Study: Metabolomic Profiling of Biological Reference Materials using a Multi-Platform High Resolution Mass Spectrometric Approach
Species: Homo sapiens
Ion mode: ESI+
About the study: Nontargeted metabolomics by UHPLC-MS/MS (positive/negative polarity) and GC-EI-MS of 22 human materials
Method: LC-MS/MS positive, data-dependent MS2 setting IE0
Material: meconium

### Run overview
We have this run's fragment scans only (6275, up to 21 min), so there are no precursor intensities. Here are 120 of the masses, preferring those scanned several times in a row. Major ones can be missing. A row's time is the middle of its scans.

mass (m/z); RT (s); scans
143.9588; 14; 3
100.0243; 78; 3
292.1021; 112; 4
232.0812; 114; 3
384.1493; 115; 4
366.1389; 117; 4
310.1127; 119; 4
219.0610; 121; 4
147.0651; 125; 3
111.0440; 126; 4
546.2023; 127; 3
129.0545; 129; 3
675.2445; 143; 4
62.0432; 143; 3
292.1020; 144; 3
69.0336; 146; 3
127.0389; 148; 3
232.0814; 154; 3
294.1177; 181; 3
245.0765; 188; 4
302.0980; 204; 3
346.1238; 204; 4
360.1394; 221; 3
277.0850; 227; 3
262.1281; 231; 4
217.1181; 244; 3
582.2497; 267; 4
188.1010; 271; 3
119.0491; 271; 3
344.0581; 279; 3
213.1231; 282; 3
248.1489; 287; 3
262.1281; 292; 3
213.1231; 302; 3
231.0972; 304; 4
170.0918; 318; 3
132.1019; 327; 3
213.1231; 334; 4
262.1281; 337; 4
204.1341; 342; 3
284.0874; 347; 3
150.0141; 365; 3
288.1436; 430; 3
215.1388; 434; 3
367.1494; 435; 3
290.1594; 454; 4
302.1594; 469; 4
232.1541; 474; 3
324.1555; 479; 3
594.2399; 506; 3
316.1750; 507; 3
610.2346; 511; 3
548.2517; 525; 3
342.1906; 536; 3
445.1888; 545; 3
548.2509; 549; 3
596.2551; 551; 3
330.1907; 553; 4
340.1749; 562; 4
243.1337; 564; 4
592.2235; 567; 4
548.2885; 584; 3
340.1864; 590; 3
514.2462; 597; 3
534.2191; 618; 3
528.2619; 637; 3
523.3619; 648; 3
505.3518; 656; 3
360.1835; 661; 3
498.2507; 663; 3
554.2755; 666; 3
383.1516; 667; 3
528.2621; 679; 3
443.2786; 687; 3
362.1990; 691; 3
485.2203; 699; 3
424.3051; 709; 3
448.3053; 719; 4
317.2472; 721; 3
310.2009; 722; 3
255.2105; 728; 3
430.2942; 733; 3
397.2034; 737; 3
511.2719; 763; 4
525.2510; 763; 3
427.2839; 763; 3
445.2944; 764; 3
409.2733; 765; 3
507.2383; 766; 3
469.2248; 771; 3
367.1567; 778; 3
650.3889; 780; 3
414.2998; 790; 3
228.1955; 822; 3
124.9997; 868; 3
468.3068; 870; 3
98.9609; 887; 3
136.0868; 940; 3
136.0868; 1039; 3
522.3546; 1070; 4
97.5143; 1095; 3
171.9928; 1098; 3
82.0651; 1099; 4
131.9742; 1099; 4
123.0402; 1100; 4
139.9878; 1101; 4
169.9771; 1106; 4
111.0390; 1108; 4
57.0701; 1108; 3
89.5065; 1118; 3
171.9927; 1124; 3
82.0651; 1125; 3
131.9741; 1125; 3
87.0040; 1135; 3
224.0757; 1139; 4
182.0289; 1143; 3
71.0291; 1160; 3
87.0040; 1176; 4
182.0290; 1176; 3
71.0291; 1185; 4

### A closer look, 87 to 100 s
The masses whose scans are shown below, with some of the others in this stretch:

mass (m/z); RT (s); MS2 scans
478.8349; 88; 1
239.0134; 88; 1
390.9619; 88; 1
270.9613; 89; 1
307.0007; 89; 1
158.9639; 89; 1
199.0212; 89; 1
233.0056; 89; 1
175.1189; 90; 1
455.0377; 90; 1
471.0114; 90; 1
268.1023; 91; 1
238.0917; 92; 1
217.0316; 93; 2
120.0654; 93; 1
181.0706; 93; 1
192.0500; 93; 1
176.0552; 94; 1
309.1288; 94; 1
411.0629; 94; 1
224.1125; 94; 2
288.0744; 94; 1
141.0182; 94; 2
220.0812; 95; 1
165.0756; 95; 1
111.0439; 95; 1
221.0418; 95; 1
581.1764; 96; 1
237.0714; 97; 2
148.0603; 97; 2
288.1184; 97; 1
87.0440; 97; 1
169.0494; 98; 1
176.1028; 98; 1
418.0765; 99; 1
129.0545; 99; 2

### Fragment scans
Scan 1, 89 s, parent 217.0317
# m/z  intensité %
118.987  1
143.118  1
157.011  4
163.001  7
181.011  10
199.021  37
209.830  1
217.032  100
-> Tentatively Glucuronic acid, O=C(O)C1OC(O)C(O)C(O)C1O or a related isomer (C6H10O7, [M+Na]+). Estimated probability 0.56.
Fragment ions:
- 217.032: precursor
- 199.021: C6H8NaO6+ (H2O lost)
- 157.011: C4H6NaO5+ (C2H4O2 lost)

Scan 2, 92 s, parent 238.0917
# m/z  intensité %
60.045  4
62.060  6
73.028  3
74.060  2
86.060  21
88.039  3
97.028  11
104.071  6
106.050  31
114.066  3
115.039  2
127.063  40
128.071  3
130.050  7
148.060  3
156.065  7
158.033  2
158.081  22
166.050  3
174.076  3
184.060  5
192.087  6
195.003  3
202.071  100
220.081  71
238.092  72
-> Ion C8H16NO7+, likely [M+H]+ of C8H15NO7; structure open. Estimated probability 0.96.
Fragment ions:
- 238.092: precursor
- 220.081: C8H14NO6+ (H2O lost)
- 202.071: C8H12NO5+ (2 H2O lost)
- 192.087: C7H14NO5+ (CH2O2 lost)
- 184.060: C8H10NO4+ (3 H2O lost)
- 158.081: C7H12NO3+ (CH4O4 lost)
- 156.065: C7H10NO3+
- 130.050: C5H8NO3+ (C3H8O4 lost)
- 106.050: C3H8NO3+ (C5H8O4 lost)
- 104.071: C4H10NO2+ (C4H6O5 lost)
- 97.028: C5H5O2+
- 86.060: C4H8NO+ (C4H8O6 lost)
- 62.060: C2H8NO+ (C6H8O6 lost)
- 60.045: C2H6NO+ (C6H10O6 lost)

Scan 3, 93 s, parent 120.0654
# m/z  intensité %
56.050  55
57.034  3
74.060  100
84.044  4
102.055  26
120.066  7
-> Ion C4H10NO3+, likely [M+H]+ of C4H9NO3; structure open. Estimated probability 1.00. Class: Carboxylic acids and derivatives.
Possible structures for C4H9NO3 [M+H]+ (probability):
- threonine, CC(O)C(N)C(=O)O: 0.10
- none of these: 0.90
Fragment ions:
- 120.066: precursor
- 102.055: C4H8NO2+ (H2O lost)
- 84.044: C4H6NO+ (2 H2O lost)
- 74.060: C3H8NO+ (CH2O2 lost)
- 56.050: C3H6N+ (CH2O2 + H2O lost)

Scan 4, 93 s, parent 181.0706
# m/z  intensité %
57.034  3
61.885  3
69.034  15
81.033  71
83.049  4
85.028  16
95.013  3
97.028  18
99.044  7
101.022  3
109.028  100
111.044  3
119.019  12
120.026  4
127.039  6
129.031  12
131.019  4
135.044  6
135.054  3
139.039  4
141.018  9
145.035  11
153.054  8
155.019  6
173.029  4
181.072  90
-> Tentatively myo-Inositol, OC1C(O)C(O)C(O)C(O)C1O or a related isomer (C6H12O6, [M+H]+). Estimated probability 0.58. Class: Organooxygen compounds.
Fragment ions:
- 181.072: precursor
- 127.039: C6H7O3+ (3 H2O lost)
- 109.028: C6H5O2+
- 99.044: C5H7O2+
- 97.028: C5H5O2+
- 85.028: C4H5O2+
- 81.033: C5H5O+
- 69.034: C4H5O+

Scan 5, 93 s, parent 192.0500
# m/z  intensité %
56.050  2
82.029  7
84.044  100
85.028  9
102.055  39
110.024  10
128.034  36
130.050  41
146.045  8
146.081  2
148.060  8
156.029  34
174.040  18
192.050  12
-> Tentatively Carboxyglutamic acid, NC(CC(C(=O)O)C(=O)O)C(=O)O (C6H9NO6, [M+H]+). Estimated probability 0.54. Class: Carboxylic acids and derivatives.
Possible structures for C6H9NO6 [M+H]+ (probability):
- Carboxyglutamic acid, NC(CC(C(=O)O)C(=O)O)C(=O)O: 0.54
- none of these: 0.46
Fragment ions:
- 192.050: precursor
- 174.040: C6H8NO5+ (H2O lost)
- 156.029: C6H6NO4+ (2 H2O lost)
- 148.060: C5H10NO4+ (CO2 lost)
- 146.045: C5H8NO4+ (CH2O2 lost)
- 130.050: C5H8NO3+ (CH2O3 lost)
- 128.034: C5H6NO3+ (CH2O2 + H2O lost)
- 110.024: C5H4NO2+
- 102.055: C4H8NO2+ (C2H2O4 lost)
- 85.028: C4H5O2+ (C2H5NO4 lost)
- 84.044: C4H6NO+ (C2H4O5 lost)
- 82.029: C4H4NO+ (C2H6O5 lost)

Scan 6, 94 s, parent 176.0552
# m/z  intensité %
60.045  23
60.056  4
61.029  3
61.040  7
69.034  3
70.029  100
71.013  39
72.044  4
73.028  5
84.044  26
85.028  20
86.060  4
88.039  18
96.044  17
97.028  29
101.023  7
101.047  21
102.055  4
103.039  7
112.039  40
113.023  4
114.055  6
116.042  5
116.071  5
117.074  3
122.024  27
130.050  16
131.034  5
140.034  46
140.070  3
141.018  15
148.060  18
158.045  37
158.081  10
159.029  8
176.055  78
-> Ion formula C6H10NO5+; adduct and structure open. May be an in-source fragment. Estimated probability 1.00.
Fragment ions:
- 176.055: precursor
- 159.029: C6H7O5+ (NH3 lost)
- 158.045: C6H8NO4+ (H2O lost)
- 148.060: C5H10NO4+ (CO lost)
- 141.018: C6H5O4+ (H2O + NH3 lost)
- 140.034: C6H6NO3+ (2 H2O lost)
- 131.034: C5H7O4+ (CH3NO lost)
- 130.050: C5H8NO3+ (CH2O2 lost)
- 122.024: C6H4NO2+ (3 H2O lost)
- 114.055: C5H8NO2+ (CH2O3 lost)
- 113.023: C5H5O3+ (CH5NO2 lost)
- 112.039: C5H6NO2+ (CH2O2 + H2O lost)
- 103.039: C4H7O3+ (C2H3NO2 lost)
- 102.055: C4H8NO2+ (C2H2O3 lost)
- 101.023: C4H5O3+ (C2H5NO2 lost)
- 97.028: C5H5O2+ (CH5NO3 lost)
- 96.044: C5H6NO+ (CH4O4 lost)
- 88.039: C3H6NO2+ (C3H4O3 lost)
- 85.028: C4H5O2+ (C2H5NO3 lost)
- 84.044: C4H6NO+ (C2H4O4 lost)
- 73.028: C3H5O2+ (C3H5NO3 lost)
- 72.044: C3H6NO+ (C3H4O4 lost)
- 71.013: C3H3O2+ (C3H7NO3 lost)
- 70.029: C3H4NO+ (C3H6O4 lost)
- 60.045: C2H6NO+ (C4H4O4 lost)

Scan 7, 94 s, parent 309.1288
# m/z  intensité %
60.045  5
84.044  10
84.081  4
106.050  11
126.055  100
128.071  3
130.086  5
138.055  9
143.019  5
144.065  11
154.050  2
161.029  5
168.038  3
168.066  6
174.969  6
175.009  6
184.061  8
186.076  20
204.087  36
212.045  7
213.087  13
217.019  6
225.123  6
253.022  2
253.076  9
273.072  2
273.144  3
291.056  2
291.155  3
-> Tentatively Tn Antigen, CC(=O)NC1C(OCC(N)C(=O)O)OC(CO)C(O)C1O (C11H20N2O8, [M+H]+). Estimated probability 0.51.
Possible structures for C11H20N2O8 [M+H]+ (probability):
- Tn Antigen, CC(=O)NC1C(OCC(N)C(=O)O)OC(CO)C(O)C1O: 0.51
- CC(=O)NC1C(NC(CO)C(=O)O)OC(CO)C(O)C1O: 0.10
- CC(=O)NC1C(OC(=O)C(N)CO)OC(CO)C(O)C1O: 0.04
- none of these: 0.35
Fragment ions:
- 213.087: C9H13N2O4+
- 204.087: C8H14NO5+ (C3H7NO3 lost)
- 186.076: C8H12NO4+ (C3H9NO4 lost)
- 184.061: C8H10NO4+
- 168.066: C8H10NO3+
- 144.065: C6H10NO3+ (C5H11NO5 lost)
- 138.055: C7H8NO2+
- 130.086: C6H12NO2+ (C5H9NO6 lost)
- 126.055: C6H8NO2+ (C5H13NO6 lost)
- 106.050: C3H8NO3+
- 84.044: C4H6NO+
- 60.045: C2H6NO+

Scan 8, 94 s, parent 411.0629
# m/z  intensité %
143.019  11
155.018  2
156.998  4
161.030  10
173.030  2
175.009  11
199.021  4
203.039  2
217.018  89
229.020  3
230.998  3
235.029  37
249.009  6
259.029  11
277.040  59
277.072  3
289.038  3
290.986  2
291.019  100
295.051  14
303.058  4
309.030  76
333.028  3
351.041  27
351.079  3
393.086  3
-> Tentative formulas, best first: C11H15N4O13+, score 0.67. Top candidate: [M+H]+ of C11H14N4O13. Assuming C11H15N4O13+: peaks explained: 351.041 C9H11N4O11+, 309.030 C7H9N4O10+, 259.029 C6H11O11+. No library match.

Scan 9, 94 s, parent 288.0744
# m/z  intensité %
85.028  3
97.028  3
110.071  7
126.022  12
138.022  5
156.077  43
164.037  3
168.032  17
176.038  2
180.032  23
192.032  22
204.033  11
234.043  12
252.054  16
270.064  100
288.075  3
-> Tentative composition C8H18NO8S+. Estimated probability 0.64.
Possible structures for C8H17NO8S [M+H]+ (probability):
- O=CC(NCCS(=O)(=O)O)C(O)C(O)C(O)CO (in silico): 0.13
- O=S(=O)(O)CCNC1C(O)OC(CO)C(O)C1O (in silico): 0.03
- none of these: 0.84
Fragment ions:
- 288.075: precursor
- 270.064: C8H16NO7S+ (H2O lost)
- 252.054: C8H14NO6S+ (2 H2O lost)
- 234.043: C8H12NO5S+ (3 H2O lost)
- 204.033: C7H10NO4S+
- 192.032: C6H10NO4S+
- 180.032: C5H10NO4S+ (C3H8O4 lost)
- 168.032: C4H10NO4S+ (C4H8O4 lost)
- 138.022: C3H8NO3S+ (C5H10O5 lost)
- 126.022: C2H8NO3S+ (C6H10O5 lost)

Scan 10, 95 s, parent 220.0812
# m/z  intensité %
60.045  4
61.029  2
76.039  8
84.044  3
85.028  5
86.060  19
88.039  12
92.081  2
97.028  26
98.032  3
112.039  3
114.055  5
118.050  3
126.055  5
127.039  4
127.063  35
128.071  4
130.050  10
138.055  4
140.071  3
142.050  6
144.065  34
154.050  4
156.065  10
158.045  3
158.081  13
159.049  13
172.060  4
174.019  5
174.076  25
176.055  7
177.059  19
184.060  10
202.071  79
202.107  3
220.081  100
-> Elutes with scan 2, and together they fit one molecule, C8H15NO7, as [M+H]+ there and [M+H-H2O]+ here. The ion is then C8H14NO6+.
Fragment ions:
- 220.081: precursor
- 202.071: C8H12NO5+ (H2O lost)
- 184.060: C8H10NO4+ (2 H2O lost)
- 176.055: C6H10NO5+ (C2H4O lost)
- 174.076: C7H12NO4+ (CH2O2 lost)
- 172.060: C7H10NO4+ (CH4O2 lost)
- 158.081: C7H12NO3+ (CH2O3 lost)
- 158.045: C6H8NO4+ (C2H6O2 lost)
- 156.065: C7H10NO3+ (CH2O2 + H2O lost)
- 154.050: C7H8NO3+
- 144.065: C6H10NO3+ (C2H4O3 lost)
- 142.050: C6H8NO3+ (C2H6O3 lost)
- 138.055: C7H8NO2+
- 130.050: C5H8NO3+ (C3H6O3 lost)
- 128.071: C6H10NO2+ (C2H4O4 lost)
- 127.039: C6H7O3+ (C2H7NO3 lost)
- 126.055: C6H8NO2+ (C2H6O4 lost)
- 114.055: C5H8NO2+ (C3H6O4 lost)
- 97.028: C5H5O2+ (C3H9NO4 lost)
- 88.039: C3H6NO2+ (C5H8O4 lost)
- 86.060: C4H8NO+ (C4H6O5 lost)
- 85.028: C4H5O2+ (C4H9NO4 lost)
- 76.039: C2H6NO2+ (C6H8O4 lost)
- 60.045: C2H6NO+ (C6H8O5 lost)

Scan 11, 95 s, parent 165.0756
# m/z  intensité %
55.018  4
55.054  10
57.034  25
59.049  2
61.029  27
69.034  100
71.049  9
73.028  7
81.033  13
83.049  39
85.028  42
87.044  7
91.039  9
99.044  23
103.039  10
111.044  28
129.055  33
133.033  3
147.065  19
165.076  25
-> Ion formula C6H13O5+; adduct and structure open. Estimated probability 1.00. Class: Organooxygen compounds.
Fragment ions:
- 165.076: precursor
- 147.065: C6H11O4+ (H2O lost)
- 129.055: C6H9O3+ (2 H2O lost)
- 111.044: C6H7O2+ (3 H2O lost)
- 103.039: C4H7O3+ (C2H6O2 lost)
- 99.044: C5H7O2+
- 91.039: C3H7O3+ (C3H6O2 lost)
- 87.044: C4H7O2+ (C2H6O3 lost)
- 85.028: C4H5O2+
- 83.049: C5H7O+
- 81.033: C5H5O+
- 73.028: C3H5O2+ (C3H8O3 lost)
- 71.049: C4H7O+ (C2H6O4 lost)
- 69.034: C4H5O+
- 61.029: C2H5O2+ (C4H8O3 lost)
- 57.034: C3H5O+ (C3H8O4 lost)
- 55.054: C4H7+ (C2H6O5 lost)
- 55.018: C3H3O+

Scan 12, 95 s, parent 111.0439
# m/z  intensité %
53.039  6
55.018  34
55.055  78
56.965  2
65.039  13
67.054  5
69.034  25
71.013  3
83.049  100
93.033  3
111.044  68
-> Ion formula C6H7O2+; adduct and structure open. May be an in-source fragment. Estimated probability 1.00.
Fragment ions:
- 111.044: precursor
- 83.049: C5H7O+ (CO lost)
- 69.034: C4H5O+ (C2H2O lost)
- 67.054: C5H7+ (CO2 lost)
- 65.039: C5H5+ (CH2O2 lost)
- 55.055: C4H7+ (C2O2 lost)
- 55.018: C3H3O+ (C3H4O lost)
- 53.039: C4H5+ (C2H2O2 lost)

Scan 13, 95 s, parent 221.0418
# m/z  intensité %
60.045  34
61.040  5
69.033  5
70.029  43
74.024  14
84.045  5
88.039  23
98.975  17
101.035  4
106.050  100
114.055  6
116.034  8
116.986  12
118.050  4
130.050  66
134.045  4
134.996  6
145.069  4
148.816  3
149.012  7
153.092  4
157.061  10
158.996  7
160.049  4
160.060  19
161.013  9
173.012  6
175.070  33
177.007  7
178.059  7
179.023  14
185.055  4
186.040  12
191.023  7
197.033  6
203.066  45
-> Tentative composition C6H14KO6+. Another ion of the same compound would help confirm this. Much of the strong signal is not assigned to this ion.

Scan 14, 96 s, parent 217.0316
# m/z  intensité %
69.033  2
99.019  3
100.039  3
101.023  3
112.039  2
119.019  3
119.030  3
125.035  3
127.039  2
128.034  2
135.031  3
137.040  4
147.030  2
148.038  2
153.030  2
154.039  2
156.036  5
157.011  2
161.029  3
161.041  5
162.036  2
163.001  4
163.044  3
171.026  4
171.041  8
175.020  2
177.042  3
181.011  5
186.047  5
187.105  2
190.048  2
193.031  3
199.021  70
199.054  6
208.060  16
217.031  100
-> Ion formula C6H10NaO7+; adduct and structure open. Estimated probability 0.98.
Possible structures for C6H10O7 [M+Na]+ (probability):
- Glucuronic acid, O=C(O)C1OC(O)C(O)C(O)C1O: 0.19
- 2,3,4,5-tetrahydroxy-6-oxohexanoic acid, O=CC(O)C(O)C(O)C(O)C(=O)O: 0.12
- none of these: 0.69
Fragment ions:
- 217.031: precursor
- 199.021: C6H8NaO6+ (H2O lost)
- 171.026: C5H8NaO5+ (CH2O2 lost)
- 101.023: C4H5O3+ (C2H5NaO4 lost)

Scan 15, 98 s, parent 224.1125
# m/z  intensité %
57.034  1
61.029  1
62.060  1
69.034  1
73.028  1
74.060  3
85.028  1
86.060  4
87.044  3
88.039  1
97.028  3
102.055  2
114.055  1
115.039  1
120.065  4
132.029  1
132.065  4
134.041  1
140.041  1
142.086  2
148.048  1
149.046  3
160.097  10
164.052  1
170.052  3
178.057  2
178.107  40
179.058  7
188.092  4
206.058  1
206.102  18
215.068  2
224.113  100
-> Ion C8H18NO6+, likely [M+H]+ of C8H17NO6; structure open. Estimated probability 1.00. Class: Carboxylic acids and derivatives.
Possible structures for C8H17NO6 [M+H]+ (probability):
- CC(O)C(NCC(O)C(O)CO)C(=O)O: 0.35
- O=C(O)C(CCO)NCC(O)C(O)CO (in silico): 0.10
- none of these: 0.55
Fragment ions:
- 224.113: precursor
- 206.102: C8H16NO5+ (H2O lost)
- 188.092: C8H14NO4+ (2 H2O lost)
- 178.107: C7H16NO4+ (CH2O2 lost)
- 160.097: C7H14NO3+ (CH2O2 + H2O lost)
- 142.086: C7H12NO2+
- 132.065: C5H10NO3+ (C3H8O3 lost)
- 120.065: C4H10NO3+ (C4H8O3 lost)
- 102.055: C4H8NO2+ (C4H10O4 lost)
- 97.028: C5H5O2+
- 87.044: C4H7O2+ (C4H11NO4 lost)
- 86.060: C4H8NO+ (C4H10O5 lost)
- 74.060: C3H8NO+ (C5H10O5 lost)

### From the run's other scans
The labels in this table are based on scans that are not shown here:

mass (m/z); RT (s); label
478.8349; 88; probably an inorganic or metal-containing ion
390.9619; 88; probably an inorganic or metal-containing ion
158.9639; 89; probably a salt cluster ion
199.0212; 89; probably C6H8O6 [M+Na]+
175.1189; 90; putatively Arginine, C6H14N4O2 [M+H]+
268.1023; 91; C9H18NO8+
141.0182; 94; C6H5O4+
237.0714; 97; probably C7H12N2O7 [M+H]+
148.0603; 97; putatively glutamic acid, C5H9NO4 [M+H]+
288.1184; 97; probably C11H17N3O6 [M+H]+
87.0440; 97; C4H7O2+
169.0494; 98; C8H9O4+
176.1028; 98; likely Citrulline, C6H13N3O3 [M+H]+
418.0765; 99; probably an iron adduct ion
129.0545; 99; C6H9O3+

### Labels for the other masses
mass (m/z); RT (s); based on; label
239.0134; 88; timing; probably [M+2Na-H]+ of the molecule that gives 217.0316 (tentatively Glucuronic acid or an isomer)
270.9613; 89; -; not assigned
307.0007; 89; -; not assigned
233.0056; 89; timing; probably [M+K]+ of the molecule that gives 217.0316 (tentatively Glucuronic acid or an isomer)
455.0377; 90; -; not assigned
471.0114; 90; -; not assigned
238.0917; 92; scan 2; probably C8H15NO7 [M+H]+
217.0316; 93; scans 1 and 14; tentatively Glucuronic acid or an isomer, C6H10O7 [M+Na]+
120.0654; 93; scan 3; probably C4H9NO3 [M+H]+
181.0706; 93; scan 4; tentatively myo-Inositol or an isomer, C6H12O6 [M+H]+
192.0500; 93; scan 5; tentatively Carboxyglutamic acid, C6H9NO6 [M+H]+
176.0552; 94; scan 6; C6H10NO5+
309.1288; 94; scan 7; tentatively Tn Antigen, C11H20N2O8 [M+H]+
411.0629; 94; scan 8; not assigned
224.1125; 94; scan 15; probably C8H17NO6 [M+H]+
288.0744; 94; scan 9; tentatively C8H18NO8S+
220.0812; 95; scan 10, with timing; probably [M+H-H2O]+ of the molecule that gives 238.0917 (C8H15NO7)
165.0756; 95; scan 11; C6H13O5+
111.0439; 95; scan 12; C6H7O2+
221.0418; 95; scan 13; tentatively C6H14KO6+ (the spectrum may be mixed)
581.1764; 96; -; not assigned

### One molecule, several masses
- At 92 s, 2 masses probably come from one molecule, C8H15NO7: 238.0917 [M+H]+ and 220.0812 [M+H-H2O]+.
- At 93 s, 3 masses probably come from one molecule, tentatively Glucuronic acid or an isomer (C6H10O7): 217.0316 [M+Na]+, 233.0056 [M+K]+ and 239.0134 [M+2Na-H]+.